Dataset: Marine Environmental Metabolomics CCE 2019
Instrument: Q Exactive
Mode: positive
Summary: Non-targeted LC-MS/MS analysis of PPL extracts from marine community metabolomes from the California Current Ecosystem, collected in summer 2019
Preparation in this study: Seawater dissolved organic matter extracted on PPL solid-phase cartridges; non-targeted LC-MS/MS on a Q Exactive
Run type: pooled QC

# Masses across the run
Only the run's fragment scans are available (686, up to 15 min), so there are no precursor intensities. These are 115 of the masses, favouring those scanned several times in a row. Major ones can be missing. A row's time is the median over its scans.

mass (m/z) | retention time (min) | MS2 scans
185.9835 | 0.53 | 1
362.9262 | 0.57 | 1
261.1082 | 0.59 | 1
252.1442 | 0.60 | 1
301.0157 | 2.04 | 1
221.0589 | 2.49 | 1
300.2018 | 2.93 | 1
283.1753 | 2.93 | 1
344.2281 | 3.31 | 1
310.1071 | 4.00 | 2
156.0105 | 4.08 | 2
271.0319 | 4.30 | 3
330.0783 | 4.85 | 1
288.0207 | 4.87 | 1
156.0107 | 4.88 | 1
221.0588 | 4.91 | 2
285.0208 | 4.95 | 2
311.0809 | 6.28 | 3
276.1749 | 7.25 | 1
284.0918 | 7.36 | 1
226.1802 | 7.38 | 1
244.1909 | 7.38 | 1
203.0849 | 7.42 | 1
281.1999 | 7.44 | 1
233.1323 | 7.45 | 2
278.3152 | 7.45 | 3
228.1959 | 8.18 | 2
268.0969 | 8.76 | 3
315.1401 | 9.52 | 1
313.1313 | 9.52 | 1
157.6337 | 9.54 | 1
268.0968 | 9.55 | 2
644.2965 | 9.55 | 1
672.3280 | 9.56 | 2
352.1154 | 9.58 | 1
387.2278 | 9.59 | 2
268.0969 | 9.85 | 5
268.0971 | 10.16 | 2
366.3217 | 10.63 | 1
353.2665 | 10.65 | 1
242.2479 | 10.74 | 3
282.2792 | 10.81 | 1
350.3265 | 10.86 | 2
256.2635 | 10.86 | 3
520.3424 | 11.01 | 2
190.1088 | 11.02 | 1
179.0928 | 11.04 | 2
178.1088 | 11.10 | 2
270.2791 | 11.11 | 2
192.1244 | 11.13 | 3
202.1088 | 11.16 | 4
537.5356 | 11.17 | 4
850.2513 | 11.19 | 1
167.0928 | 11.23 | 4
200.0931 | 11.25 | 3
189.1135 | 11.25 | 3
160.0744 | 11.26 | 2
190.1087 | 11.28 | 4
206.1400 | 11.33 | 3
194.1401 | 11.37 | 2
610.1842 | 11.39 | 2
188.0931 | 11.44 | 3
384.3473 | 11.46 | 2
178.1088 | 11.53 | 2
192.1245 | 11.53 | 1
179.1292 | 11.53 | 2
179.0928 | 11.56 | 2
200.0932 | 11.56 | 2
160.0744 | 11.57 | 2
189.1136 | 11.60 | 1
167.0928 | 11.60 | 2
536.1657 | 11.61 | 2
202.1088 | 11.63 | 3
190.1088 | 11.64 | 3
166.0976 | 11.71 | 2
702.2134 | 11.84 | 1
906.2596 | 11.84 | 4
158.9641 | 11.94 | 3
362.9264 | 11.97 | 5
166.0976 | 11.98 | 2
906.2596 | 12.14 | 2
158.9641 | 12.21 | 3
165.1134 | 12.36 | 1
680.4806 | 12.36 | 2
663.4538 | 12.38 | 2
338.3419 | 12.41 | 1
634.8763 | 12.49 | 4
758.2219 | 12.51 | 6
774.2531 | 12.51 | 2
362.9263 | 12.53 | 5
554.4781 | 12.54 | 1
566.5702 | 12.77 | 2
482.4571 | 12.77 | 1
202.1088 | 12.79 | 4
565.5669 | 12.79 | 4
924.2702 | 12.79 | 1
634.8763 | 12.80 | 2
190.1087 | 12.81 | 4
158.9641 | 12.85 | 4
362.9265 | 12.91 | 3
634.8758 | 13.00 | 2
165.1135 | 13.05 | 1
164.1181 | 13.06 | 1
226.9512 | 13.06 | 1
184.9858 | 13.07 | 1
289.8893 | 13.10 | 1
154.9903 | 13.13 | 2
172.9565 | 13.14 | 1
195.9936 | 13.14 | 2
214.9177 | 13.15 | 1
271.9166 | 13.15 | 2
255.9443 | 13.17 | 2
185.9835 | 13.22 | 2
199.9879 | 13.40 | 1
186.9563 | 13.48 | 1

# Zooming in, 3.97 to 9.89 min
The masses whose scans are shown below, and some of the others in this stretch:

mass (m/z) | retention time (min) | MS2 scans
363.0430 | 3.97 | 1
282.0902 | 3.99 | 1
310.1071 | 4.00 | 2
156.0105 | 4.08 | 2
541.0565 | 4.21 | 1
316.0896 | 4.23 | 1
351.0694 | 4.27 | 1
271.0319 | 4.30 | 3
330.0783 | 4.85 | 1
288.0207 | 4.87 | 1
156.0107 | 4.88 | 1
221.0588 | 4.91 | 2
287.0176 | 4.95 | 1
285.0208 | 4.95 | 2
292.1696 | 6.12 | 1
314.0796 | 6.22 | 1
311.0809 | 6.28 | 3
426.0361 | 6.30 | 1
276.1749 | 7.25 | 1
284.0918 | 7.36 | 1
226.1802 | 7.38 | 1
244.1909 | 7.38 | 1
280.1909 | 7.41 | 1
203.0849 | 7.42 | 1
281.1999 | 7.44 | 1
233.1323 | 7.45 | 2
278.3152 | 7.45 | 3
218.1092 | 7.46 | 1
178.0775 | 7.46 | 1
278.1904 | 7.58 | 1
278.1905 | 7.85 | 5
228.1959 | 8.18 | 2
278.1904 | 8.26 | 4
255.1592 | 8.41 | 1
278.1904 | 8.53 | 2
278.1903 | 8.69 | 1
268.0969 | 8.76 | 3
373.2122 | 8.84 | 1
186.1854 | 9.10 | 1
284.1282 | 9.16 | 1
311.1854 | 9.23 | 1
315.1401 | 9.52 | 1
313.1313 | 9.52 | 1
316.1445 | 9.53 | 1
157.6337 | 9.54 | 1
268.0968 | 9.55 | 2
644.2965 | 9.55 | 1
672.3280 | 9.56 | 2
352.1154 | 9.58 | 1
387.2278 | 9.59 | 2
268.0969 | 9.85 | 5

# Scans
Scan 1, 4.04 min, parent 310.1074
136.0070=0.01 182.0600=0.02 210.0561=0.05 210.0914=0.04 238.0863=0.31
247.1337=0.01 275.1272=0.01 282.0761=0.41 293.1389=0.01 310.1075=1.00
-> Tentative composition C18H16NO4+. Confidence 0.58.
Fragment ions: 210.0561 C13H8NO2+ loss of C5H8O2; 210.0914 C14H12NO+ loss of C4H4O3; 238.0863 C15H12NO2+ loss of C3H4O2; 282.0761 C16H12NO4+ loss of C2H4; 310.1075 precursor

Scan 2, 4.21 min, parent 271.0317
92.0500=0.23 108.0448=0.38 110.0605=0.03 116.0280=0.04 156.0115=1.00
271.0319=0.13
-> [M+H]+ of sulfamethizole (C9H10N4O2S2); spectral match. Cc1nnc(NS(=O)(=O)c2ccc(N)cc2)s1.
Fragment ions: 92.0500 C6H6N+ from *c1ccc(N)cc1; 108.0448 C6H6NO+ loss of C3H5N3OS2; 110.0605 C6H8NO+ loss of C3H3N3OS2; 116.0280 C3H6N3S+ loss of C6H5NO2S; 156.0115 C6H6NO2S+ from *S(=O)(=O)c1ccc(N)cc1; 271.0319 precursor

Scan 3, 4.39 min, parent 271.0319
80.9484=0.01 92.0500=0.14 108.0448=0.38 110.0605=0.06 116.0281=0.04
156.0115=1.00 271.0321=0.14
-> Putatively sulfamethizole (C9H10N4O2S2, [M+H]+): Cc1nnc(NS(=O)(=O)c2ccc(N)cc2)s1. (Benzene and substituted derivatives).
Fragment ions: 92.0500 C6H6N+ from *c1ccc(N)cc1; 108.0448 C6H6NO+ loss of C3H5N3OS2; 110.0605 C6H8NO+ loss of C3H3N3OS2; 116.0281 C3H6N3S+ loss of C6H5NO2S; 156.0115 C6H6NO2S+ from *S(=O)(=O)c1ccc(N)cc1; 271.0321 precursor

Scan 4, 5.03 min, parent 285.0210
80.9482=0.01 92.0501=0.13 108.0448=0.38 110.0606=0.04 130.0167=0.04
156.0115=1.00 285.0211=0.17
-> Neutral formula C10H9ClN4O2S ([M+H]+); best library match Sulfachloropyridazine, SMILES Nc1ccc(S(=O)(=O)Nc2ccc(Cl)nn2)cc1.
Fragment ions: 92.0501 C6H6N+ from *c1ccc(N)cc1; 108.0448 C6H6NO+ loss of C4H4ClN3OS; 110.0606 C6H8NO+ loss of C4H2ClN3OS; 130.0167 C4H5ClN3+ from *Nc1ccc(Cl)nn1; 156.0115 C6H6NO2S+ from *S(=O)(=O)c1ccc(N)cc1; 285.0211 precursor

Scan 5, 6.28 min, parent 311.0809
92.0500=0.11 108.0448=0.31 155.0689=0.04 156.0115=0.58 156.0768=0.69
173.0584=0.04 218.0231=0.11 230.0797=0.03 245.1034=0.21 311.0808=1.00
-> Level 2: Sulfadimethoxine | C12H14N4O4S | [M+H]+ | COc1cc(NS(=O)(=O)c2ccc(N)cc2)nc(OC)n1.
Fragment ions: 92.0500 C6H6N+ from *c1ccc(N)cc1; 108.0448 C6H6NO+; 156.0115 C6H6NO2S+ from *S(=O)(=O)c1ccc(N)cc1; 156.0768 C6H10N3O2+ from *Nc1cc(OC)nc(OC)n1; 218.0231 C6H8N3O4S+ from *S(=O)(=O)Nc1cc(OC)nc(OC)n1; 245.1034 C12H13N4O2+ loss of H2O2S; 311.0808 precursor

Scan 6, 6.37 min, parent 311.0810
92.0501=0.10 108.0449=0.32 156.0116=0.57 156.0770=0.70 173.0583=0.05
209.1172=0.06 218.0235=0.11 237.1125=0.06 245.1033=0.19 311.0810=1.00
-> C12H14N4O4S, seen as [M+H]+. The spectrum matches Sulfadimethoxine, O=S(=O)(Nc1cc(OC)nc(OC)n1)c1ccc(N)cc1 (MSI level 2).
Fragment ions: 92.0501 C6H6N+ from *c1ccc(N)cc1; 108.0449 C6H6NO+; 156.0116 C6H6NO2S+ from *S(=O)(=O)c1ccc(N)cc1; 156.0770 C6H10N3O2+ from *Nc1cc(OC)nc(OC)n1; 218.0235 C6H8N3O4S+ from *S(=O)(=O)Nc1cc(OC)nc(OC)n1; 245.1033 C12H13N4O2+ loss of H2O2S; 311.0810 precursor

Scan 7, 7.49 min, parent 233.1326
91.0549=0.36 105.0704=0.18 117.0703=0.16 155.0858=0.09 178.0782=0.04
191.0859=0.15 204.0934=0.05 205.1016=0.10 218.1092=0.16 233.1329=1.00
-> Composition C18H17+; not identified further. Confidence 1.00.
Fragment ions: 91.0549 C7H7+ loss of C11H10; 105.0704 C8H9+ loss of C10H8; 117.0703 C9H9+ loss of C9H8; 155.0858 C12H11+ loss of C6H6; 178.0782 C14H10+•; 191.0859 C15H11+ loss of C3H6; 204.0934 C16H12+•; 205.1016 C16H13+ loss of C2H4; 218.1092 C17H14+•; 233.1329 precursor

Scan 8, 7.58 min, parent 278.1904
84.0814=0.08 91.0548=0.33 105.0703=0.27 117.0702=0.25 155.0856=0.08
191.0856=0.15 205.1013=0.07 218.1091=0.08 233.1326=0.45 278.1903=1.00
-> C20H23N, seen as [M+H]+. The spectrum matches Amitriptyline, CN(C)CCC=C1c2ccccc2CCc2ccccc21 (MSI level 2). Compound class: Benzenoids / Dibenzocycloheptenes.
Fragment ions: 84.0814 C5H10N+ loss of C15H14; 91.0548 C7H7+ benzyl/tropylium; 105.0703 C8H9+ loss of C12H15N; 117.0702 C9H9+ loss of C11H15N; 155.0856 C12H11+ loss of C8H13N; 191.0856 C15H11+ loss of C5H13N; 205.1013 C16H13+ from *C=C1c2ccccc2CCc2ccccc21; 218.1091 C17H14+•; 233.1326 C18H17+ loss of C2H7N; 278.1903 precursor

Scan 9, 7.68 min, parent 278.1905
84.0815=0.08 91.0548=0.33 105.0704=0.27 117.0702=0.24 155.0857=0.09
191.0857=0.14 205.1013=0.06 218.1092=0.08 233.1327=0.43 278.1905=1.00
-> Level 2: Amitriptyline | C20H23N | [M+H]+ | CN(C)CCC=C1c2ccccc2CCc2ccccc21.
Fragment ions: 84.0815 C5H10N+ loss of C15H14; 91.0548 C7H7+ benzyl/tropylium; 105.0704 C8H9+ loss of C12H15N; 117.0702 C9H9+ loss of C11H15N; 155.0857 C12H11+ loss of C8H13N; 191.0857 C15H11+ loss of C5H13N; 205.1013 C16H13+ from *C=C1c2ccccc2CCc2ccccc21; 218.1092 C17H14+•; 233.1327 C18H17+ loss of C2H7N; 278.1905 precursor

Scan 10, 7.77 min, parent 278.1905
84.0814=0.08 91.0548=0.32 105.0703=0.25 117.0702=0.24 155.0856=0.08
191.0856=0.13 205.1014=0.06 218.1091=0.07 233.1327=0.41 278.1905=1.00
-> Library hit: Amitriptyline; C20H23N; [M+H]+; CN(C)CCC=C1c2ccccc2CCc2ccccc21. Class: Dibenzocycloheptenes.
Fragment ions: 84.0814 C5H10N+ loss of C15H14; 91.0548 C7H7+ benzyl/tropylium; 105.0703 C8H9+ loss of C12H15N; 117.0702 C9H9+ loss of C11H15N; 155.0856 C12H11+ loss of C8H13N; 191.0856 C15H11+ loss of C5H13N; 205.1014 C16H13+ from *C=C1c2ccccc2CCc2ccccc21; 218.1091 C17H14+•; 233.1327 C18H17+ loss of C2H7N; 278.1905 precursor

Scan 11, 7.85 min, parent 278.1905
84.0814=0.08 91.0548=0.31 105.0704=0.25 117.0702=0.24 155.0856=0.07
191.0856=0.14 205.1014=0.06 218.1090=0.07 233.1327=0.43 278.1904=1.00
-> C20H23N, seen as [M+H]+. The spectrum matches Amitriptyline, CN(C)CCC=C1c2ccccc2CCc2ccccc21 (MSI level 2). Compound class: Dibenzocycloheptenes.
Fragment ions: 84.0814 C5H10N+ loss of C15H14; 91.0548 C7H7+ benzyl/tropylium; 105.0704 C8H9+ loss of C12H15N; 117.0702 C9H9+ loss of C11H15N; 155.0856 C12H11+ loss of C8H13N; 191.0856 C15H11+ loss of C5H13N; 205.1014 C16H13+ from *C=C1c2ccccc2CCc2ccccc21; 218.1090 C17H14+•; 233.1327 C18H17+ loss of C2H7N; 278.1904 precursor

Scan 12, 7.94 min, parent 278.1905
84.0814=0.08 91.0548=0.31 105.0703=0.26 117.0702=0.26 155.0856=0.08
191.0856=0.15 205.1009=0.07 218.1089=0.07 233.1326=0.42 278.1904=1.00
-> Amitriptyline, C20H23N, [M+H]+, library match (level 2). SMILES CN(C)CCC=C1c2ccccc2CCc2ccccc21. (Benzenoids / Dibenzocycloheptenes).
Fragment ions: 84.0814 C5H10N+ loss of C15H14; 91.0548 C7H7+ benzyl/tropylium; 105.0703 C8H9+ loss of C12H15N; 117.0702 C9H9+ loss of C11H15N; 155.0856 C12H11+ loss of C8H13N; 191.0856 C15H11+ loss of C5H13N; 205.1009 C16H13+ from *C=C1c2ccccc2CCc2ccccc21; 218.1089 C17H14+•; 233.1326 C18H17+ loss of C2H7N; 278.1904 precursor

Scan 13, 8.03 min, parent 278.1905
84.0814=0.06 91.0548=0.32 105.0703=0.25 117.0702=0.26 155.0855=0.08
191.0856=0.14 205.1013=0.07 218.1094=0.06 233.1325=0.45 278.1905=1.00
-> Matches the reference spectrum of Amitriptyline. Formula C20H23N, ion [M+H]+, structure N(C)(C)CCC=C1c2ccccc2CCc2ccccc21. Class: Benzenoids / Dibenzocycloheptenes.
Fragment ions: 84.0814 C5H10N+ loss of C15H14; 91.0548 C7H7+ benzyl/tropylium; 105.0703 C8H9+ loss of C12H15N; 117.0702 C9H9+ loss of C11H15N; 155.0855 C12H11+ loss of C8H13N; 191.0856 C15H11+ loss of C5H13N; 205.1013 C16H13+ from *C=C1c2ccccc2CCc2ccccc21; 218.1094 C17H14+•; 233.1325 C18H17+ loss of C2H7N; 278.1905 precursor

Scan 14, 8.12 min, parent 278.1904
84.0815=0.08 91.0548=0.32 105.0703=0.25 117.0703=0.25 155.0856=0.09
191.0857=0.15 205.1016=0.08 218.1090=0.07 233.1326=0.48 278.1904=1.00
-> [M+H]+ of Amitriptyline (C20H23N); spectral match. CN(C)CCC=C1c2ccccc2CCc2ccccc21. Compound class: Benzenoids / Dibenzocycloheptenes.
Fragment ions: 84.0815 C5H10N+ loss of C15H14; 91.0548 C7H7+ benzyl/tropylium; 105.0703 C8H9+ loss of C12H15N; 117.0703 C9H9+ loss of C11H15N; 155.0856 C12H11+ loss of C8H13N; 191.0857 C15H11+ loss of C5H13N; 205.1016 C16H13+ from *C=C1c2ccccc2CCc2ccccc21; 218.1090 C17H14+•; 233.1326 C18H17+ loss of C2H7N; 278.1904 precursor

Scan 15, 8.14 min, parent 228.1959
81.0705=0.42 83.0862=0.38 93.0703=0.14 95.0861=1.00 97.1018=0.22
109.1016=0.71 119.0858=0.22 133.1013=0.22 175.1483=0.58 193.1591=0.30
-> Composition C13H26NO2+; not identified further. Confidence 1.00. Likely class: Fatty Acyls.
Fragment ions: 81.0705 C6H9+ loss of C7H17NO2; 83.0862 C6H11+ loss of C7H15NO2; 93.0703 C7H9+; 95.0861 C7H11+ loss of C6H15NO2; 97.1018 C7H13+ loss of C6H13NO2; 109.1016 C8H13+ loss of C5H13NO2; 119.0858 C9H11+; 133.1013 C10H13+; 175.1483 C13H19+ loss of 2 H2O + NH3; 193.1591 C13H21O+ loss of H2O + NH3

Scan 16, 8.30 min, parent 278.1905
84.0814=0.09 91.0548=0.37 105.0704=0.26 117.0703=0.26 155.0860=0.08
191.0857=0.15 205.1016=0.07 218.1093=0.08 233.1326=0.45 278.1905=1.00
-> Neutral formula C20H23N ([M+H]+); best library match Amitriptyline, SMILES CN(C)CCC=C1c2ccccc2CCc2ccccc21. Class: Dibenzocycloheptenes.
Fragment ions: 84.0814 C5H10N+ loss of C15H14; 91.0548 C7H7+ benzyl/tropylium; 105.0704 C8H9+ loss of C12H15N; 117.0703 C9H9+ loss of C11H15N; 155.0860 C12H11+ loss of C8H13N; 191.0857 C15H11+ loss of C5H13N; 205.1016 C16H13+ from *C=C1c2ccccc2CCc2ccccc21; 218.1093 C17H14+•; 233.1326 C18H17+ loss of C2H7N; 278.1905 precursor

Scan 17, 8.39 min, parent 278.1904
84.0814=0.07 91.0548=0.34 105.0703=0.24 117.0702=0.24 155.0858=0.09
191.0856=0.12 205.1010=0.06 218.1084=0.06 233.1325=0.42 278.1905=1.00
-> Composition C20H24N+; not identified further. Confidence 1.00. Likely class: Dibenzocycloheptenes.
Fragment ions: 84.0814 C5H10N+ loss of C15H14; 91.0548 C7H7+ loss of C13H17N; 105.0703 C8H9+ loss of C12H15N; 117.0702 C9H9+ loss of C11H15N; 155.0858 C12H11+ loss of C8H13N; 191.0856 C15H11+ loss of C5H13N; 205.1010 C16H13+ loss of C4H11N; 233.1325 C18H17+ loss of C2H7N; 278.1905 precursor

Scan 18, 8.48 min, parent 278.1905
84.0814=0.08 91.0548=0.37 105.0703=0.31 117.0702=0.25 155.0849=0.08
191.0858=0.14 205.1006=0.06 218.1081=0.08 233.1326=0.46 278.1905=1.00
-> Composition C20H24N+; not identified further. Confidence 1.00. Likely class: Dibenzocycloheptenes.
Fragment ions: 84.0814 C5H10N+ loss of C15H14; 91.0548 C7H7+ loss of C13H17N; 105.0703 C8H9+ loss of C12H15N; 117.0702 C9H9+ loss of C11H15N; 191.0858 C15H11+ loss of C5H13N; 233.1326 C18H17+ loss of C2H7N; 278.1905 precursor

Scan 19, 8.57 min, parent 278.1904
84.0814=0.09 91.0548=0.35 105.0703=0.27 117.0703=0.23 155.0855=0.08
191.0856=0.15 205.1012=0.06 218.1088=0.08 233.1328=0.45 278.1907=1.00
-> [M+H]+, C20H23N, C1Cc2ccccc2C(=CCCN(C)C)c2ccccc21, Amitriptyline [level 2].
Fragment ions: 84.0814 C5H10N+ loss of C15H14; 91.0548 C7H7+ benzyl/tropylium; 105.0703 C8H9+ loss of C12H15N; 117.0703 C9H9+ loss of C11H15N; 155.0855 C12H11+ loss of C8H13N; 191.0856 C15H11+ loss of C5H13N; 205.1012 C16H13+ from *C=C1c2ccccc2CCc2ccccc21; 218.1088 C17H14+•; 233.1328 C18H17+ loss of C2H7N; 278.1907 precursor

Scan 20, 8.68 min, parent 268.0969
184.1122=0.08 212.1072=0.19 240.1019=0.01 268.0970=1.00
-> Composition C16H14NO3+; not identified further. Confidence 1.00. Likely class: Coumarins and derivatives.
Fragment ions: 184.1122 C13H14N+ loss of C3O3; 212.1072 C14H14NO+ loss of C2O2; 240.1019 C15H14NO2+ loss of CO; 268.0970 precursor

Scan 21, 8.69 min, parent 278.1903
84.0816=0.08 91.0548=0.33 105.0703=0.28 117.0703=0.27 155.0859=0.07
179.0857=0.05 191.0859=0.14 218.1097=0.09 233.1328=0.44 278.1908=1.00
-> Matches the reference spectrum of Amitriptyline. Formula C20H23N, ion [M+H]+, structure CN(C)CCC=C1c2ccccc2CCc2ccccc21. Compound class: Benzenoids > Dibenzocycloheptenes.
Fragment ions: 84.0816 C5H10N+ loss of C15H14; 91.0548 C7H7+ benzyl/tropylium; 105.0703 C8H9+ loss of C12H15N; 117.0703 C9H9+ loss of C11H15N; 155.0859 C12H11+ loss of C8H13N; 179.0857 C14H11+ loss of C6H13N; 191.0859 C15H11+ loss of C5H13N; 218.1097 C17H14+•; 233.1328 C18H17+ loss of C2H7N; 278.1908 precursor

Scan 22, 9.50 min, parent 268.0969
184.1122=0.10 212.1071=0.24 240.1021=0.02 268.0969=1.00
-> Composition C16H14NO3+; not identified further. Confidence 1.00. Likely class: Coumarins and derivatives.
Fragment ions: 184.1122 C13H14N+ loss of C3O3; 212.1071 C14H14NO+ loss of C2O2; 240.1021 C15H14NO2+ loss of CO; 268.0969 precursor

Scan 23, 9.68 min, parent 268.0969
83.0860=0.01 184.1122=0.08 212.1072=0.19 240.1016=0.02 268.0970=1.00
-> Composition C16H14NO3+; not identified further. Confidence 1.00. Likely class: Coumarins and derivatives.
Fragment ions: 184.1122 C13H14N+ loss of C3O3; 212.1072 C14H14NO+ loss of C2O2; 240.1016 C15H14NO2+ loss of CO; 268.0970 precursor

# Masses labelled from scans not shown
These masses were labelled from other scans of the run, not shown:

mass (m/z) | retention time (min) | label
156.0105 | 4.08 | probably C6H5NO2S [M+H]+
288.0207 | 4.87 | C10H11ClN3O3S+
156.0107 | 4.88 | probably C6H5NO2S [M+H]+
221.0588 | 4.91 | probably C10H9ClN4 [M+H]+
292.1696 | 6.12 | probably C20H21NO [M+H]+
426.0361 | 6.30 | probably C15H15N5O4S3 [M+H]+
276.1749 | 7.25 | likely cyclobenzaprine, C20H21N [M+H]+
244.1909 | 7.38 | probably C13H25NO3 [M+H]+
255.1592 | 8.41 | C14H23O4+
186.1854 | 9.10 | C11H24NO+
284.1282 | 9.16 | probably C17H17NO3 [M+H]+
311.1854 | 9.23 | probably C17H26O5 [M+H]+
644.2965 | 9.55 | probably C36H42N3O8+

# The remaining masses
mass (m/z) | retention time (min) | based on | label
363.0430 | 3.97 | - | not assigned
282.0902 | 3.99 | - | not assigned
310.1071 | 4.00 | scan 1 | tentatively C18H16NO4+
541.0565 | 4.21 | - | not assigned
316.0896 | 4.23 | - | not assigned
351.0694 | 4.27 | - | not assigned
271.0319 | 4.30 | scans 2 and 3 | putatively sulfamethizole, C9H10N4O2S2 [M+H]+, often an added standard
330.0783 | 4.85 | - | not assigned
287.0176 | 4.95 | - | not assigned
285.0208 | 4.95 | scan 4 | putatively Sulfachloropyridazine, C10H9ClN4O2S [M+H]+, often an added standard
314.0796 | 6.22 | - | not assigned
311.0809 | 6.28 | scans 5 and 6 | putatively Sulfadimethoxine, C12H14N4O4S [M+H]+, often an added standard
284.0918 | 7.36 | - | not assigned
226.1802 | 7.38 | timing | probably [M+H-H2O]+ of the molecule that gives 244.1909 (C13H25NO3)
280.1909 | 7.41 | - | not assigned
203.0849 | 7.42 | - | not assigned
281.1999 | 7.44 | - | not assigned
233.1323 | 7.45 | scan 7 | C18H17+
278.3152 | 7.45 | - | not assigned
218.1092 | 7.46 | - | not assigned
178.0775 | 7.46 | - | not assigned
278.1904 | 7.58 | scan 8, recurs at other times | putatively Amitriptyline, C20H23N [M+H]+ (perhaps background, or a peak's tail)
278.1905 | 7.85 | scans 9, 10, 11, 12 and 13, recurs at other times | putatively Amitriptyline, C20H23N [M+H]+ (perhaps background, or a peak's tail)
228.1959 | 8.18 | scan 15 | C13H26NO2+
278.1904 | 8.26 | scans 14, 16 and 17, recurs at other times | putatively Amitriptyline, C20H23N [M+H]+ (perhaps background, or a peak's tail)
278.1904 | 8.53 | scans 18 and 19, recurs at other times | putatively Amitriptyline, C20H23N [M+H]+ (perhaps background, or a peak's tail)
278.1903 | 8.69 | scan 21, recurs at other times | putatively Amitriptyline, C20H23N [M+H]+ (perhaps background, or a peak's tail)
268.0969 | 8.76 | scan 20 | C16H14NO3+
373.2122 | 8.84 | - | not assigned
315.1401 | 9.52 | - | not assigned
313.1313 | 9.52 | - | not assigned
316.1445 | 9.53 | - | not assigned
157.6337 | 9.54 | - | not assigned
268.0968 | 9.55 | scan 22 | C16H14NO3+
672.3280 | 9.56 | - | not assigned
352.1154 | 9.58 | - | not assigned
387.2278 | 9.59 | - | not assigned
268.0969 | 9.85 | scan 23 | C16H14NO3+

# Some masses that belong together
- At 7.38 min, 2 masses probably come from one molecule, C13H25NO3: 244.1909 [M+H]+ and 226.1802 [M+H-H2O]+.